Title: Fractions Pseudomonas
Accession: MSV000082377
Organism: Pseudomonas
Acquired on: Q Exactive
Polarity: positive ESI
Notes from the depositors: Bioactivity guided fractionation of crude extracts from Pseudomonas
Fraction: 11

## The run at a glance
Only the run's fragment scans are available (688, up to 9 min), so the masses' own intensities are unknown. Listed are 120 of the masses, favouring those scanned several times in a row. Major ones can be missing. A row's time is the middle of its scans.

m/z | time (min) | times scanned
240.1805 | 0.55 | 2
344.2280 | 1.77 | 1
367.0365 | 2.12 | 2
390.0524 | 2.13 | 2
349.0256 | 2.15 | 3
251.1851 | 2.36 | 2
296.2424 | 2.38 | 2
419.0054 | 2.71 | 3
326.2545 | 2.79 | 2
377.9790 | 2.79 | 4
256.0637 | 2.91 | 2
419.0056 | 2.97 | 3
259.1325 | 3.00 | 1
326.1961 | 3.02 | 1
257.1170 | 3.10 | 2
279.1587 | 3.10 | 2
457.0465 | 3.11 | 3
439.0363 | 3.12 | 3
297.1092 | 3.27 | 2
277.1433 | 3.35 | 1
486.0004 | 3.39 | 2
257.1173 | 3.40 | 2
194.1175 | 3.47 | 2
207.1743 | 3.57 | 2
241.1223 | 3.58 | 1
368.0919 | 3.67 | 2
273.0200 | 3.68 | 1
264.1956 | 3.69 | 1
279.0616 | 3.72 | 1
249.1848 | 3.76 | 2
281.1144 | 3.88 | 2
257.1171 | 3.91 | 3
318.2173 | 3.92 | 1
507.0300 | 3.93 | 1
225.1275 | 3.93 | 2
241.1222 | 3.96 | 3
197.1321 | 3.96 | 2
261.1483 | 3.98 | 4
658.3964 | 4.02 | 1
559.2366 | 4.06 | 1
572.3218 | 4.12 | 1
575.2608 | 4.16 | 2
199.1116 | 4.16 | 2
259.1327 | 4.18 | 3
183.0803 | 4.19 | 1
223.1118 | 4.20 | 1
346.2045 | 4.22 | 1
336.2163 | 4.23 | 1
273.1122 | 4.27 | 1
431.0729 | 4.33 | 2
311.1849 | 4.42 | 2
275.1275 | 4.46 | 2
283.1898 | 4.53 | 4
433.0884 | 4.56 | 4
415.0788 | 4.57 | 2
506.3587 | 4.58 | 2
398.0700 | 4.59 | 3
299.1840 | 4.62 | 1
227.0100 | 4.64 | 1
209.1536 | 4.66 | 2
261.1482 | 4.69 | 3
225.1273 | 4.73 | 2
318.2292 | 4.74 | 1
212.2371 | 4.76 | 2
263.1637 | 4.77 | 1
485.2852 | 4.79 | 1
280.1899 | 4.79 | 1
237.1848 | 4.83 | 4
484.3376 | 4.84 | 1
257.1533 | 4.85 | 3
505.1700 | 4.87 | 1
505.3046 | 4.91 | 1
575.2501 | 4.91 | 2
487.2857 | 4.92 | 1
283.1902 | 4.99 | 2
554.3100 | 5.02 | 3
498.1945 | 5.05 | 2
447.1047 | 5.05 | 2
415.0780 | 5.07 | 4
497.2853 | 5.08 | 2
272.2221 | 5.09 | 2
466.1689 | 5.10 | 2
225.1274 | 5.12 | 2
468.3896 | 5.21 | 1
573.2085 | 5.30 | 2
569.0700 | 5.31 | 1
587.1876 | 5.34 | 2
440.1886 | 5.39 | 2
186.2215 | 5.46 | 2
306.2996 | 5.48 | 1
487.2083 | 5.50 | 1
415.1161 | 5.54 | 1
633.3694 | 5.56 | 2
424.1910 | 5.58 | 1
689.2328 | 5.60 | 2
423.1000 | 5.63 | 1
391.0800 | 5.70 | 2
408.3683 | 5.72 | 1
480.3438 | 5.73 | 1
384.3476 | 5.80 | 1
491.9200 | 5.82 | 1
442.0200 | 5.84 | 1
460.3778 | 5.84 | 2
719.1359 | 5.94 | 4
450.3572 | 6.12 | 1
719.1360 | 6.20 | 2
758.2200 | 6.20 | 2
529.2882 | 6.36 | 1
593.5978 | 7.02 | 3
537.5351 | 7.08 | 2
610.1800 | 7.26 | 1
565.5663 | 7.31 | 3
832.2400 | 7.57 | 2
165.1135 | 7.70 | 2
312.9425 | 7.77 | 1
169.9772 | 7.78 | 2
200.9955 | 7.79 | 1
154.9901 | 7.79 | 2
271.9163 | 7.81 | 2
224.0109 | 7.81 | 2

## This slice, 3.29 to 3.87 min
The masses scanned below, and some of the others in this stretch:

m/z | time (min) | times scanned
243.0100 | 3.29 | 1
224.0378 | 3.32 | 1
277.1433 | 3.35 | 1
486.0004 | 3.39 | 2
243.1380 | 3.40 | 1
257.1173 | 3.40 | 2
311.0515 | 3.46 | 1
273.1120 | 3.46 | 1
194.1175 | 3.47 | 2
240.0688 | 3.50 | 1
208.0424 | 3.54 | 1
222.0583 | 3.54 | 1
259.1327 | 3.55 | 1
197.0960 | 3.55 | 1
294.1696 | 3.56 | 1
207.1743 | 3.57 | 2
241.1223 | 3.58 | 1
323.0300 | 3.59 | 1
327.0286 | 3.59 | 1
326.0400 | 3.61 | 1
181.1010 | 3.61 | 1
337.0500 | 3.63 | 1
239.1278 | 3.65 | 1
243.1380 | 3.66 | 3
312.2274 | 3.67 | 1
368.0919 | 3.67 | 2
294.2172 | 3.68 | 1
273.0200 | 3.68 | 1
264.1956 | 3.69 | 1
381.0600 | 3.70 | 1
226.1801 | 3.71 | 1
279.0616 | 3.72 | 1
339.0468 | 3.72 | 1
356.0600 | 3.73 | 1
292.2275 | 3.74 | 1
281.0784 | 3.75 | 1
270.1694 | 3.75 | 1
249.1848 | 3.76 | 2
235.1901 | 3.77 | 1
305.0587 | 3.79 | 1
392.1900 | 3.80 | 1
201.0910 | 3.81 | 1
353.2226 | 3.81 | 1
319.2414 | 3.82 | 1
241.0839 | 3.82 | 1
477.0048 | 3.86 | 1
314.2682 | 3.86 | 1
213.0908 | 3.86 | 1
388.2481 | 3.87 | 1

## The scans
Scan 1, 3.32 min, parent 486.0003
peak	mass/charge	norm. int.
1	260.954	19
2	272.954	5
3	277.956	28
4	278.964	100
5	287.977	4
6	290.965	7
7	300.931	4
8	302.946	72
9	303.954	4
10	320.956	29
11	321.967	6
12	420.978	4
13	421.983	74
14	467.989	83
Reads as inorganic or metal-containing ion. Confidence 0.80.

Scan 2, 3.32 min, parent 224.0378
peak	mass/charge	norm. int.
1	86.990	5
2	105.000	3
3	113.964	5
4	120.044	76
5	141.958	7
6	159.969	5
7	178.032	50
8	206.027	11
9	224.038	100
Neutral formula C10H9NO3S ([M+H]+); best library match Dihydroaeruginoic acid, SMILES O=C(O)C1CSC(c2ccccc2O)=N1.
Peak assignments:
224.038 precursor
178.032 C9H8NOS+ (loss of CH2O2)
120.044 C7H6NO+
105.000 C3H5O2S+
86.990 C3H3OS+

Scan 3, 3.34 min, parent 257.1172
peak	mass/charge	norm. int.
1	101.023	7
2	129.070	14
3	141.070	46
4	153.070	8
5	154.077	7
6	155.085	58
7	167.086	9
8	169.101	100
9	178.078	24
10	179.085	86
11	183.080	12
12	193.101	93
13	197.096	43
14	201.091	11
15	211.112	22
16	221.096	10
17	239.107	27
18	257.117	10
Composition C16H17O3+; not identified further. Confidence 1.00.
Ranked candidates:
2-(6-oxo-7,8,9,10-tetrahydrophenanthren-8a-yl)acetic acid, O=C(O)CC12CCC(=O)C=C1c1ccccc1CC2 as [M+H]+: 6%
3-[1-(2-carboxyethyl)-4H-naphthalen-1-yl]propanoic acid, O=C(O)CCC1(CCC(=O)O)C=CCc2ccccc21 as [M+H-H2O]+: 4%
2-(4-methyl-1,2-dihydrobenzo[f]isochromen-4-yl)acetic acid, CC1(CC(=O)O)OCCc2c1ccc1ccccc21 as [M+H]+: 4%
O=C(O)CC1CC2CCc3ccccc3C2=CC1=O as [M+H]+: 3%
something else: 83%
Peak assignments:
257.117 precursor
239.107 C16H15O2+ (loss of H2O)
221.096 C16H13O+ (loss of 2 H2O)
211.112 C15H15O+ (loss of CH2O2)
201.091 C13H13O2+ (loss of C3H4O)
197.096 C14H13O+ (loss of C2H4O2)
193.101 C15H13+ (loss of CH2O2 + H2O)
183.080 C13H11O+ (loss of C3H6O2)
179.085 C14H11+ (loss of C2H6O3)
178.078 C14H10+•
169.101 C13H13+ (loss of C3H4O3)
167.086 C13H11+ (loss of C3H6O3)
155.085 C12H11+
153.070 C12H9+
141.070 C11H9+
129.070 C10H9+
101.023 C4H5O3+

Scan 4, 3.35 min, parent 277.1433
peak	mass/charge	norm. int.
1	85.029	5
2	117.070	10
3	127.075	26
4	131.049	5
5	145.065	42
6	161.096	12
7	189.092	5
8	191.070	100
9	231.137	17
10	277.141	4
Composition C16H21O4+; not identified further. Confidence 0.97.
Peak assignments:
277.141 precursor
231.137 C15H19O2+ (loss of CH2O2)
191.070 C11H11O3+ (loss of C5H10O)
189.092 C12H13O2+ (loss of C4H8O2)
161.096 C11H13O+
145.065 C10H9O+
131.049 C9H7O+
127.075 C7H11O2+
117.070 C9H9+
85.029 C4H5O2+

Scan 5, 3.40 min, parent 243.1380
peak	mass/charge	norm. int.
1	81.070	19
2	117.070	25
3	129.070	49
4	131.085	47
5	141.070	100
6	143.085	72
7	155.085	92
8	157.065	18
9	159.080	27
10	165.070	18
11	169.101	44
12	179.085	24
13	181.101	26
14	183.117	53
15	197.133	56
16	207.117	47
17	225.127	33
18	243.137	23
Composition C16H19O2+; not identified further. Confidence 1.00.
Ranked candidates:
6-[2-[(E)-3-hydroxybut-1-enyl]phenyl]hex-5-enoic acid, CC(O)C=Cc1ccccc1C=CCCCC(=O)O as [M+H-H2O]+: 38%
O=C1CCC2(O1)C1CCC2Cc2ccccc2C1 as [M+H]+: 4%
O=C(O)CCC1(O)C2CCC1Cc1ccccc1C2 as [M+H-H2O]+: 3%
something else: 55%
Peak assignments:
243.137 precursor
225.127 C16H17O+ (loss of H2O)
207.117 C16H15+ (loss of 2 H2O)
197.133 C15H17+ (loss of CH2O2)
183.117 C14H15+ (loss of C2H4O2)
181.101 C14H13+ (loss of C2H6O2)
179.085 C14H11+
169.101 C13H13+ (loss of C3H6O2)
165.070 C13H9+
159.080 C11H11O+ (loss of C5H8O)
157.065 C11H9O+ (loss of C5H10O)
155.085 C12H11+ (loss of C4H8O2)
143.085 C11H11+
141.070 C11H9+
131.085 C10H11+
129.070 C10H9+
117.070 C9H9+
81.070 C6H9+

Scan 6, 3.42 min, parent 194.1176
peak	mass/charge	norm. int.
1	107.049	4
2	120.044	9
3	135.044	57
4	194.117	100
Likely formula C11H15NO2 ([M+H]+, ion C11H16NO2+). Confidence 0.93.
Ranked candidates for C11H15NO2 [M+H]+:
CNC(C)Cc1cccc(C(=O)O)c1 (in silico): 7%
1,3-Benzodioxolylbutanamine, CCC(N)Cc1ccc2c(c1)OCO2: 7%
something else: 86%
Peak assignments:
194.117 precursor
135.044 C8H7O2+ (loss of C3H9N)
120.044 C7H6NO+ (loss of C4H10O)
107.049 C7H7O+ (loss of C4H9NO)

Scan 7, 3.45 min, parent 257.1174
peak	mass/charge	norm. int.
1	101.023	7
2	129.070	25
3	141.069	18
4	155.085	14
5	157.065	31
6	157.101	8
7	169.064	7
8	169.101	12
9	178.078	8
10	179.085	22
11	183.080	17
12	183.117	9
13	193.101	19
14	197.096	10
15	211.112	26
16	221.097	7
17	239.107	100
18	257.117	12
Composition C16H17O3+; not identified further. Confidence 1.00.
Peak assignments:
257.117 precursor
239.107 C16H15O2+ (loss of H2O)
221.097 C16H13O+ (loss of 2 H2O)
211.112 C15H15O+ (loss of CH2O2)
197.096 C14H13O+ (loss of C2H4O2)
193.101 C15H13+ (loss of CH2O2 + H2O)
183.117 C14H15+ (loss of C2H2O3)
183.080 C13H11O+ (loss of C3H6O2)
179.085 C14H11+ (loss of C2H6O3)
169.101 C13H13+ (loss of C3H4O3)
169.064 C12H9O+ (loss of C4H8O2)
157.101 C12H13+
157.065 C11H9O+
155.085 C12H11+
141.069 C11H9+
129.070 C10H9+
101.023 C4H5O3+

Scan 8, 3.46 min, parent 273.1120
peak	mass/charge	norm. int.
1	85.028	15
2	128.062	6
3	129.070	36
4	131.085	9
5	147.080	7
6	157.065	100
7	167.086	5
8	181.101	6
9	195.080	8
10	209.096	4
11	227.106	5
Composition C16H17O4+; not identified further. Confidence 1.00.
Peak assignments:
227.106 C15H15O2+ (loss of CH2O2)
209.096 C15H13O+ (loss of CH2O2 + H2O)
195.080 C14H11O+ (loss of C2H6O3)
181.101 C14H13+ (loss of C2H4O4)
167.086 C13H11+
157.065 C11H9O+
147.080 C10H11O+
131.085 C10H11+
129.070 C10H9+
85.028 C4H5O2+

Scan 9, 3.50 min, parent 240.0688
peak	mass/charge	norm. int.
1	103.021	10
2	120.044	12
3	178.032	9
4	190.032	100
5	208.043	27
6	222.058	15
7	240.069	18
Likely formula C11H13NO3S ([M+H]+, ion C11H14NO3S+). Confidence 0.97.
Ranked candidates for C11H13NO3S [M+H]+:
COC(O)C1CSC(c2ccccc2O)=N1 (in silico): 9%
COCC1(O)CSC(c2ccccc2O)=N1 (in silico): 4%
COC1(CO)CSC(c2ccccc2O)=N1 (in silico): 3%
COC1SC(c2ccccc2O)=NC1CO (in silico): 3%
something else: 81%
Peak assignments:
240.069 precursor
222.058 C11H12NO2S+ (loss of H2O)
208.043 C10H10NO2S+ (loss of CH4O)
190.032 C10H8NOS+
178.032 C9H8NOS+ (loss of C2H6O2)
120.044 C7H6NO+
103.021 C4H7OS+

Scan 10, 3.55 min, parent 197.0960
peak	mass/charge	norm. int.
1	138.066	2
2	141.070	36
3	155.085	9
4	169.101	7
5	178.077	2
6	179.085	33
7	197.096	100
Composition C14H13O+; not identified further. Confidence 1.00.
Peak assignments:
197.096 precursor
179.085 C14H11+ (loss of H2O)
169.101 C13H13+ (loss of CO)
155.085 C12H11+ (loss of C2H2O)
141.070 C11H9+ (loss of C3H4O)

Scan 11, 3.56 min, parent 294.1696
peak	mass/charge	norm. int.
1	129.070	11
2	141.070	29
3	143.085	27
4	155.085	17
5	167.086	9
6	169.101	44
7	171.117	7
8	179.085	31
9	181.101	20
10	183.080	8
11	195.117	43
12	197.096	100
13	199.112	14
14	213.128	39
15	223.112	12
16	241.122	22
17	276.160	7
Composition C16H24NO4+; not identified further. Confidence 1.00.
Peak assignments:
276.160 C16H22NO3+ (loss of H2O)
241.122 C16H17O2+ (loss of 2 H2O + NH3)
223.112 C16H15O+
213.128 C15H17O+
199.112 C14H15O+
197.096 C14H13O+
195.117 C15H15+
183.080 C13H11O+
181.101 C14H13+
179.085 C14H11+
171.117 C13H15+
169.101 C13H13+
167.086 C13H11+
155.085 C12H11+
143.085 C11H11+
141.070 C11H9+
129.070 C10H9+

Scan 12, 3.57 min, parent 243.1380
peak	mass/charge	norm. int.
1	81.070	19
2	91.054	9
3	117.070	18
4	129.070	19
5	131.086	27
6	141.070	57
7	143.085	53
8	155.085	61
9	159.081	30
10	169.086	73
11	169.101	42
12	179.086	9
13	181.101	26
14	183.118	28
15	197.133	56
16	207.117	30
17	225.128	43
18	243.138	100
Composition C16H19O2+; not identified further. Confidence 1.00.
Ranked candidates:
6-[2-[(E)-3-hydroxybut-1-enyl]phenyl]hex-5-enoic acid, CC(O)C=Cc1ccccc1C=CCCCC(=O)O as [M+H-H2O]+: 38%
O=C1CCC2(O1)C1CCC2Cc2ccccc2C1 as [M+H]+: 4%
O=C(O)CCC1(O)C2CCC1Cc1ccccc1C2 as [M+H-H2O]+: 3%
something else: 55%
Peak assignments:
243.138 precursor
225.128 C16H17O+ (loss of H2O)
207.117 C16H15+ (loss of 2 H2O)
197.133 C15H17+ (loss of CH2O2)
183.118 C14H15+ (loss of C2H4O2)
181.101 C14H13+ (loss of C2H6O2)
179.086 C14H11+
169.101 C13H13+ (loss of C3H6O2)
159.081 C11H11O+ (loss of C5H8O)
155.085 C12H11+ (loss of C4H8O2)
143.085 C11H11+
141.070 C11H9+
131.086 C10H11+
129.070 C10H9+
117.070 C9H9+
91.054 C7H7+
81.070 C6H9+

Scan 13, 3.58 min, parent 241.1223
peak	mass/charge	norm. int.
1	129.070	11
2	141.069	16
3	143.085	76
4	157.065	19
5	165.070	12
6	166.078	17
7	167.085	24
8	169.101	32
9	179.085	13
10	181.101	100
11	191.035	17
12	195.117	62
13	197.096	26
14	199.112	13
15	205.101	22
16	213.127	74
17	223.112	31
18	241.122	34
Composition C16H17O2+; not identified further. Confidence 1.00.
Peak assignments:
241.122 precursor
223.112 C16H15O+ (loss of H2O)
213.127 C15H17O+ (loss of CO)
205.101 C16H13+ (loss of 2 H2O)
199.112 C14H15O+ (loss of C2H2O)
197.096 C14H13O+ (loss of C2H4O)
195.117 C15H15+ (loss of CH2O2)
181.101 C14H13+ (loss of C2H4O2)
179.085 C14H11+ (loss of C2H6O2)
169.101 C13H13+ (loss of C3H4O2)
167.085 C13H11+ (loss of C3H6O2)
166.078 C13H10+•
165.070 C13H9+ (loss of C3H8O2)
157.065 C11H9O+ (loss of C5H8O)
143.085 C11H11+ (loss of C5H6O2)
141.069 C11H9+
129.070 C10H9+

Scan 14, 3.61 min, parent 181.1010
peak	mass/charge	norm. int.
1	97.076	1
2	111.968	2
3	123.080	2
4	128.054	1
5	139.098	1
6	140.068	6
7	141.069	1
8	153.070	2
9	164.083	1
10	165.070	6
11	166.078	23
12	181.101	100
Tentative composition C14H13+. Confidence 0.63.
Peak assignments:
181.101 precursor
166.078 C13H10+•
165.070 C13H9+ (loss of CH4)
153.070 C12H9+ (loss of C2H4)

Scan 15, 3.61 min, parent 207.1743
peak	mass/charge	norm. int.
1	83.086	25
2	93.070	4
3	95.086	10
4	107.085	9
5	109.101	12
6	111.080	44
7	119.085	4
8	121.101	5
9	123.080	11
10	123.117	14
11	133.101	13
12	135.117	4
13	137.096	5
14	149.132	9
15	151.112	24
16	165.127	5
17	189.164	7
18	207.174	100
Composition C14H23O+; not identified further. Confidence 1.00.
Ranked candidates for C14H22O [M+H]+:
CC(=O)C(C)=CC1C(C)=CCCC1(C)C: 8%
alpha-Irone, CC(=O)C=CC1C(C)=CCC(C)C1(C)C: 5%
something else: 87%
Peak assignments:
207.174 precursor
189.164 C14H21+ (loss of H2O)
165.127 C11H17O+ (loss of C3H6)
151.112 C10H15O+ (loss of C4H8)
149.132 C11H17+ (loss of C3H6O)
137.096 C9H13O+ (loss of C5H10)
135.117 C10H15+ (loss of C4H8O)
133.101 C10H13+ (loss of C4H10O)
123.117 C9H15+ (loss of C5H8O)
123.080 C8H11O+ (loss of C6H12)
121.101 C9H13+ (loss of C5H10O)
119.085 C9H11+ (loss of C5H12O)
111.080 C7H11O+ (loss of C7H12)
109.101 C8H13+ (loss of C6H10O)
107.085 C8H11+
95.086 C7H11+
93.070 C7H9+
83.086 C6H11+

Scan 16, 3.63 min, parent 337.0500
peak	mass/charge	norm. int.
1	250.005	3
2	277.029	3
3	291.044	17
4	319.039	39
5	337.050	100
Likely formula C16H14Cl2N2O2 ([M+H]+, ion C16H15Cl2N2O2+). Confidence 0.78.
Peak assignments:
337.050 precursor
319.039 C16H13Cl2N2O+ (loss of H2O)
291.044 C15H13Cl2N2+ (loss of CH2O2)
277.029 C14H11Cl2N2+ (loss of C2H4O2)

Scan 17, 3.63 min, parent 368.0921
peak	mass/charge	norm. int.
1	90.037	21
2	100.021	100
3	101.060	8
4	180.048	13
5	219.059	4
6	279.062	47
Formula candidates: C18H19NNaO4S+ 0.12; C15H18N3O6S+ 0.10.

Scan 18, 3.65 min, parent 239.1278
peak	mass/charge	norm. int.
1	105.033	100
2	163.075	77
Likely formula C13H18O4 ([M+H]+, ion C13H19O4+). Confidence 0.80.
Ranked candidates for C13H18O4 [M+H]+:
2-(2-hydroxypropoxy)propyl benzoate, CC(O)COC(C)COC(=O)c1ccccc1: 26%
2-(1-hydroxypropan-2-yloxy)propyl benzoate, CC(CO)OC(C)COC(=O)c1ccccc1: 8%
1-(2-hydroxypropoxy)propan-2-yl benzoate, CC(O)COCC(C)OC(=O)c1ccccc1: 5%
1-(1-hydroxypropan-2-yloxy)propan-2-yl benzoate, CC(CO)OCC(C)OC(=O)c1ccccc1: 3%
something else: 58%
Peak assignments:
163.075 C10H11O2+ (loss of C3H8O2)
105.033 C7H5O+

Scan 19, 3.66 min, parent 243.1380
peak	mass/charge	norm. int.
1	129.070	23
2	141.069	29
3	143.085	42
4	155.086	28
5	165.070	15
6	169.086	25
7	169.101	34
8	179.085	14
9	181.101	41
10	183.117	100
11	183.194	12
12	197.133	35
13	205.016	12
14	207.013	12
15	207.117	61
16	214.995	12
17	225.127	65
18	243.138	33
Composition C16H19O2+; not identified further. Confidence 1.00.
Peak assignments:
243.138 precursor
225.127 C16H17O+ (loss of H2O)
207.117 C16H15+ (loss of 2 H2O)
197.133 C15H17+ (loss of CH2O2)
183.117 C14H15+ (loss of C2H4O2)
181.101 C14H13+ (loss of C2H6O2)
179.085 C14H11+
169.101 C13H13+ (loss of C3H6O2)
165.070 C13H9+
155.086 C12H11+ (loss of C4H8O2)
143.085 C11H11+
141.069 C11H9+
129.070 C10H9+

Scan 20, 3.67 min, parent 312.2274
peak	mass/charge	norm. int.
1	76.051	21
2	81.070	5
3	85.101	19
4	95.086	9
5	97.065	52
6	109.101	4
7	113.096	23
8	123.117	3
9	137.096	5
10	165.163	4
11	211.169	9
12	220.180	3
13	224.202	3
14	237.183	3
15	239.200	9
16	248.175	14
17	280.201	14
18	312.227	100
Tentative composition C16H30N3O3+. This ion alone may not settle the call. Confidence 0.85.
Peak assignments:
312.227 precursor
280.201 C15H26N3O2+ (loss of CH4O)
248.175 C14H22N3O+
239.200 C15H27O2+ (loss of CH3N3O)
224.202 C14H26NO+ (loss of C2H4N2O2)
220.180 C13H22N3+ (loss of C3H8O3)
211.169 C13H23O2+
165.163 C12H21+
137.096 C9H13O+
123.117 C9H15+
113.096 C7H13O+
109.101 C8H13+
97.065 C6H9O+
95.086 C7H11+
85.101 C6H13+
81.070 C6H9+

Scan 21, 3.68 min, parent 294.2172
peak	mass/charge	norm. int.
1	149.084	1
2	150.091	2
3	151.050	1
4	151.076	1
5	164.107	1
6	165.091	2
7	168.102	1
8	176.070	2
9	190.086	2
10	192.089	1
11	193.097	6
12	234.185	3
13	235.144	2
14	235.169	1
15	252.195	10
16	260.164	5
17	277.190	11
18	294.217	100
Likely formula C16H27N3O2 ([M+H]+, ion C16H28N3O2+). Confidence 0.86.
Peak assignments:
294.217 precursor
277.190 C16H25N2O2+ (loss of NH3)
252.195 C15H26NO2+ (loss of CH2N2)
235.169 C15H23O2+ (loss of CH5N3)
235.144 C13H19N2O2+ (loss of C3H9N)
234.185 C15H24NO+ (loss of CH4N2O)
193.097 C10H13N2O2+
168.102 C9H14NO2+
165.091 C10H13O2+
164.107 C10H14NO+
151.076 C9H11O2+
151.050 C7H7N2O2+
150.091 C9H12NO+

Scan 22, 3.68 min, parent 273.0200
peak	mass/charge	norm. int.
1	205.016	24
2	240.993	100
Formula candidates: C11H11Cl2N2O2+ 0.22. Precursor loses CH4O to 240.993.

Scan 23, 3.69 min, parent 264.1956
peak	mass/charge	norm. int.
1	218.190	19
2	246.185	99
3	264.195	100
Likely formula C16H25NO2 ([M+H]+, ion C16H26NO2+). Confidence 0.99.
Peak assignments:
264.195 precursor
246.185 C16H24NO+ (loss of H2O)
218.190 C15H24N+ (loss of CH2O2)

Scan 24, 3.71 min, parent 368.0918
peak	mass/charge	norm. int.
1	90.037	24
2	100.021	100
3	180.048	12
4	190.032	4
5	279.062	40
Formula candidates: C15H18N3O6S+ 0.30.

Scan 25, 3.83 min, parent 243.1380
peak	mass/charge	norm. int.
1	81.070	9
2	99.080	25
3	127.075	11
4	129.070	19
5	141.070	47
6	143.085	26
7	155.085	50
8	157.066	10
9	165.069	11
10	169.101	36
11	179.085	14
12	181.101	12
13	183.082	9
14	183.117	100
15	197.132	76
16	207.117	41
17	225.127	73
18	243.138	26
Composition C16H19O2+; not identified further. Confidence 1.00.
Peak assignments:
243.138 precursor
225.127 C16H17O+ (loss of H2O)
207.117 C16H15+ (loss of 2 H2O)
197.132 C15H17+ (loss of CH2O2)
183.117 C14H15+ (loss of C2H4O2)
181.101 C14H13+ (loss of C2H6O2)
179.085 C14H11+
169.101 C13H13+ (loss of C3H6O2)
165.069 C13H9+
155.085 C12H11+ (loss of C4H8O2)
143.085 C11H11+
141.070 C11H9+
129.070 C10H9+
127.075 C7H11O2+
99.080 C6H11O+
81.070 C6H9+

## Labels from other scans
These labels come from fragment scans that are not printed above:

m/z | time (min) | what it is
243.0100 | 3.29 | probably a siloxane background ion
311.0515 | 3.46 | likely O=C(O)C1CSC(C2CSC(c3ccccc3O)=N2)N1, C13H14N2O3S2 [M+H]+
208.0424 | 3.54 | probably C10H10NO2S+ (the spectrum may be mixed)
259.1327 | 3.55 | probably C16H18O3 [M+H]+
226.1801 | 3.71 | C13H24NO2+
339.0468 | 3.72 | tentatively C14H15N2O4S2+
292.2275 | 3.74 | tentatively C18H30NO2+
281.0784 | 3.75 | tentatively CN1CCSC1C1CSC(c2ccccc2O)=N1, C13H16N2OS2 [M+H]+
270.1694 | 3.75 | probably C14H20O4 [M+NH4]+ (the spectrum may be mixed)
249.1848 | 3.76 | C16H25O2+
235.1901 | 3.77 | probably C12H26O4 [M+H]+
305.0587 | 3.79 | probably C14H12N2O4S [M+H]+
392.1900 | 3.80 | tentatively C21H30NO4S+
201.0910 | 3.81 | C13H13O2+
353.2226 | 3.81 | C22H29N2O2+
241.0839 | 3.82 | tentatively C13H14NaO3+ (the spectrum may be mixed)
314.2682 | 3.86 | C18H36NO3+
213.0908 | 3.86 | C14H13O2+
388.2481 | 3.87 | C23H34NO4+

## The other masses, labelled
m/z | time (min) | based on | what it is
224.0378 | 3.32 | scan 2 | putatively Dihydroaeruginoic acid, C10H9NO3S [M+H]+
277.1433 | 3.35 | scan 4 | C16H21O4+
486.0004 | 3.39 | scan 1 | probably an inorganic or metal-containing ion
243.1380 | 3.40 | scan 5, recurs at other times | C16H19O2+ (perhaps background, or a peak's tail)
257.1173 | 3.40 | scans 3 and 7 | C16H17O3+
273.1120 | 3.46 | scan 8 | C16H17O4+
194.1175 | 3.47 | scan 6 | probably C11H15NO2 [M+H]+
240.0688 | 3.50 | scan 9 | probably C11H13NO3S [M+H]+
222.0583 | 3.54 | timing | probably [M+H-H2O]+ of the molecule that gives 240.0688 (C11H13NO3S)
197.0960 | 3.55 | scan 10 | C14H13O+
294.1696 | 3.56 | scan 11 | C16H24NO4+
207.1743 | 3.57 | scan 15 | C14H23O+
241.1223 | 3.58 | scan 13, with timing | probably [M+H-H2O]+ of the molecule that gives 259.1327 (C16H18O3)
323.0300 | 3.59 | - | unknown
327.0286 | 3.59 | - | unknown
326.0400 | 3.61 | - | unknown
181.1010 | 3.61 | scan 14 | tentatively C14H13+
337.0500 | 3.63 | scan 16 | probably C16H14Cl2N2O2 [M+H]+
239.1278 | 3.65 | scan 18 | probably C13H18O4 [M+H]+
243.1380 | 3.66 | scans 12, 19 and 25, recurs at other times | C16H19O2+ (perhaps background, or a peak's tail)
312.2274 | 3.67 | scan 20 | tentatively C16H30N3O3+
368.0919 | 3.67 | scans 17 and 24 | unknown
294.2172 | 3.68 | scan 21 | probably C16H27N3O2 [M+H]+
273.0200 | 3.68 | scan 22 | unknown
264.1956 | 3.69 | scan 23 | probably C16H25NO2 [M+H]+
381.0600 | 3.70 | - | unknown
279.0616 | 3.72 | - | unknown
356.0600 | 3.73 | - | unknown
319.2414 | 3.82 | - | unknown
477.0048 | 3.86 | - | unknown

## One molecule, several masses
- At 3.50 min, 2 masses probably come from one molecule, C11H13NO3S: 240.0688 [M+H]+ and 222.0583 [M+H-H2O]+.
- At 3.55 min, 2 masses probably come from one molecule, C16H18O3: 259.1327 [M+H]+ and 241.1223 [M+H-H2O]+.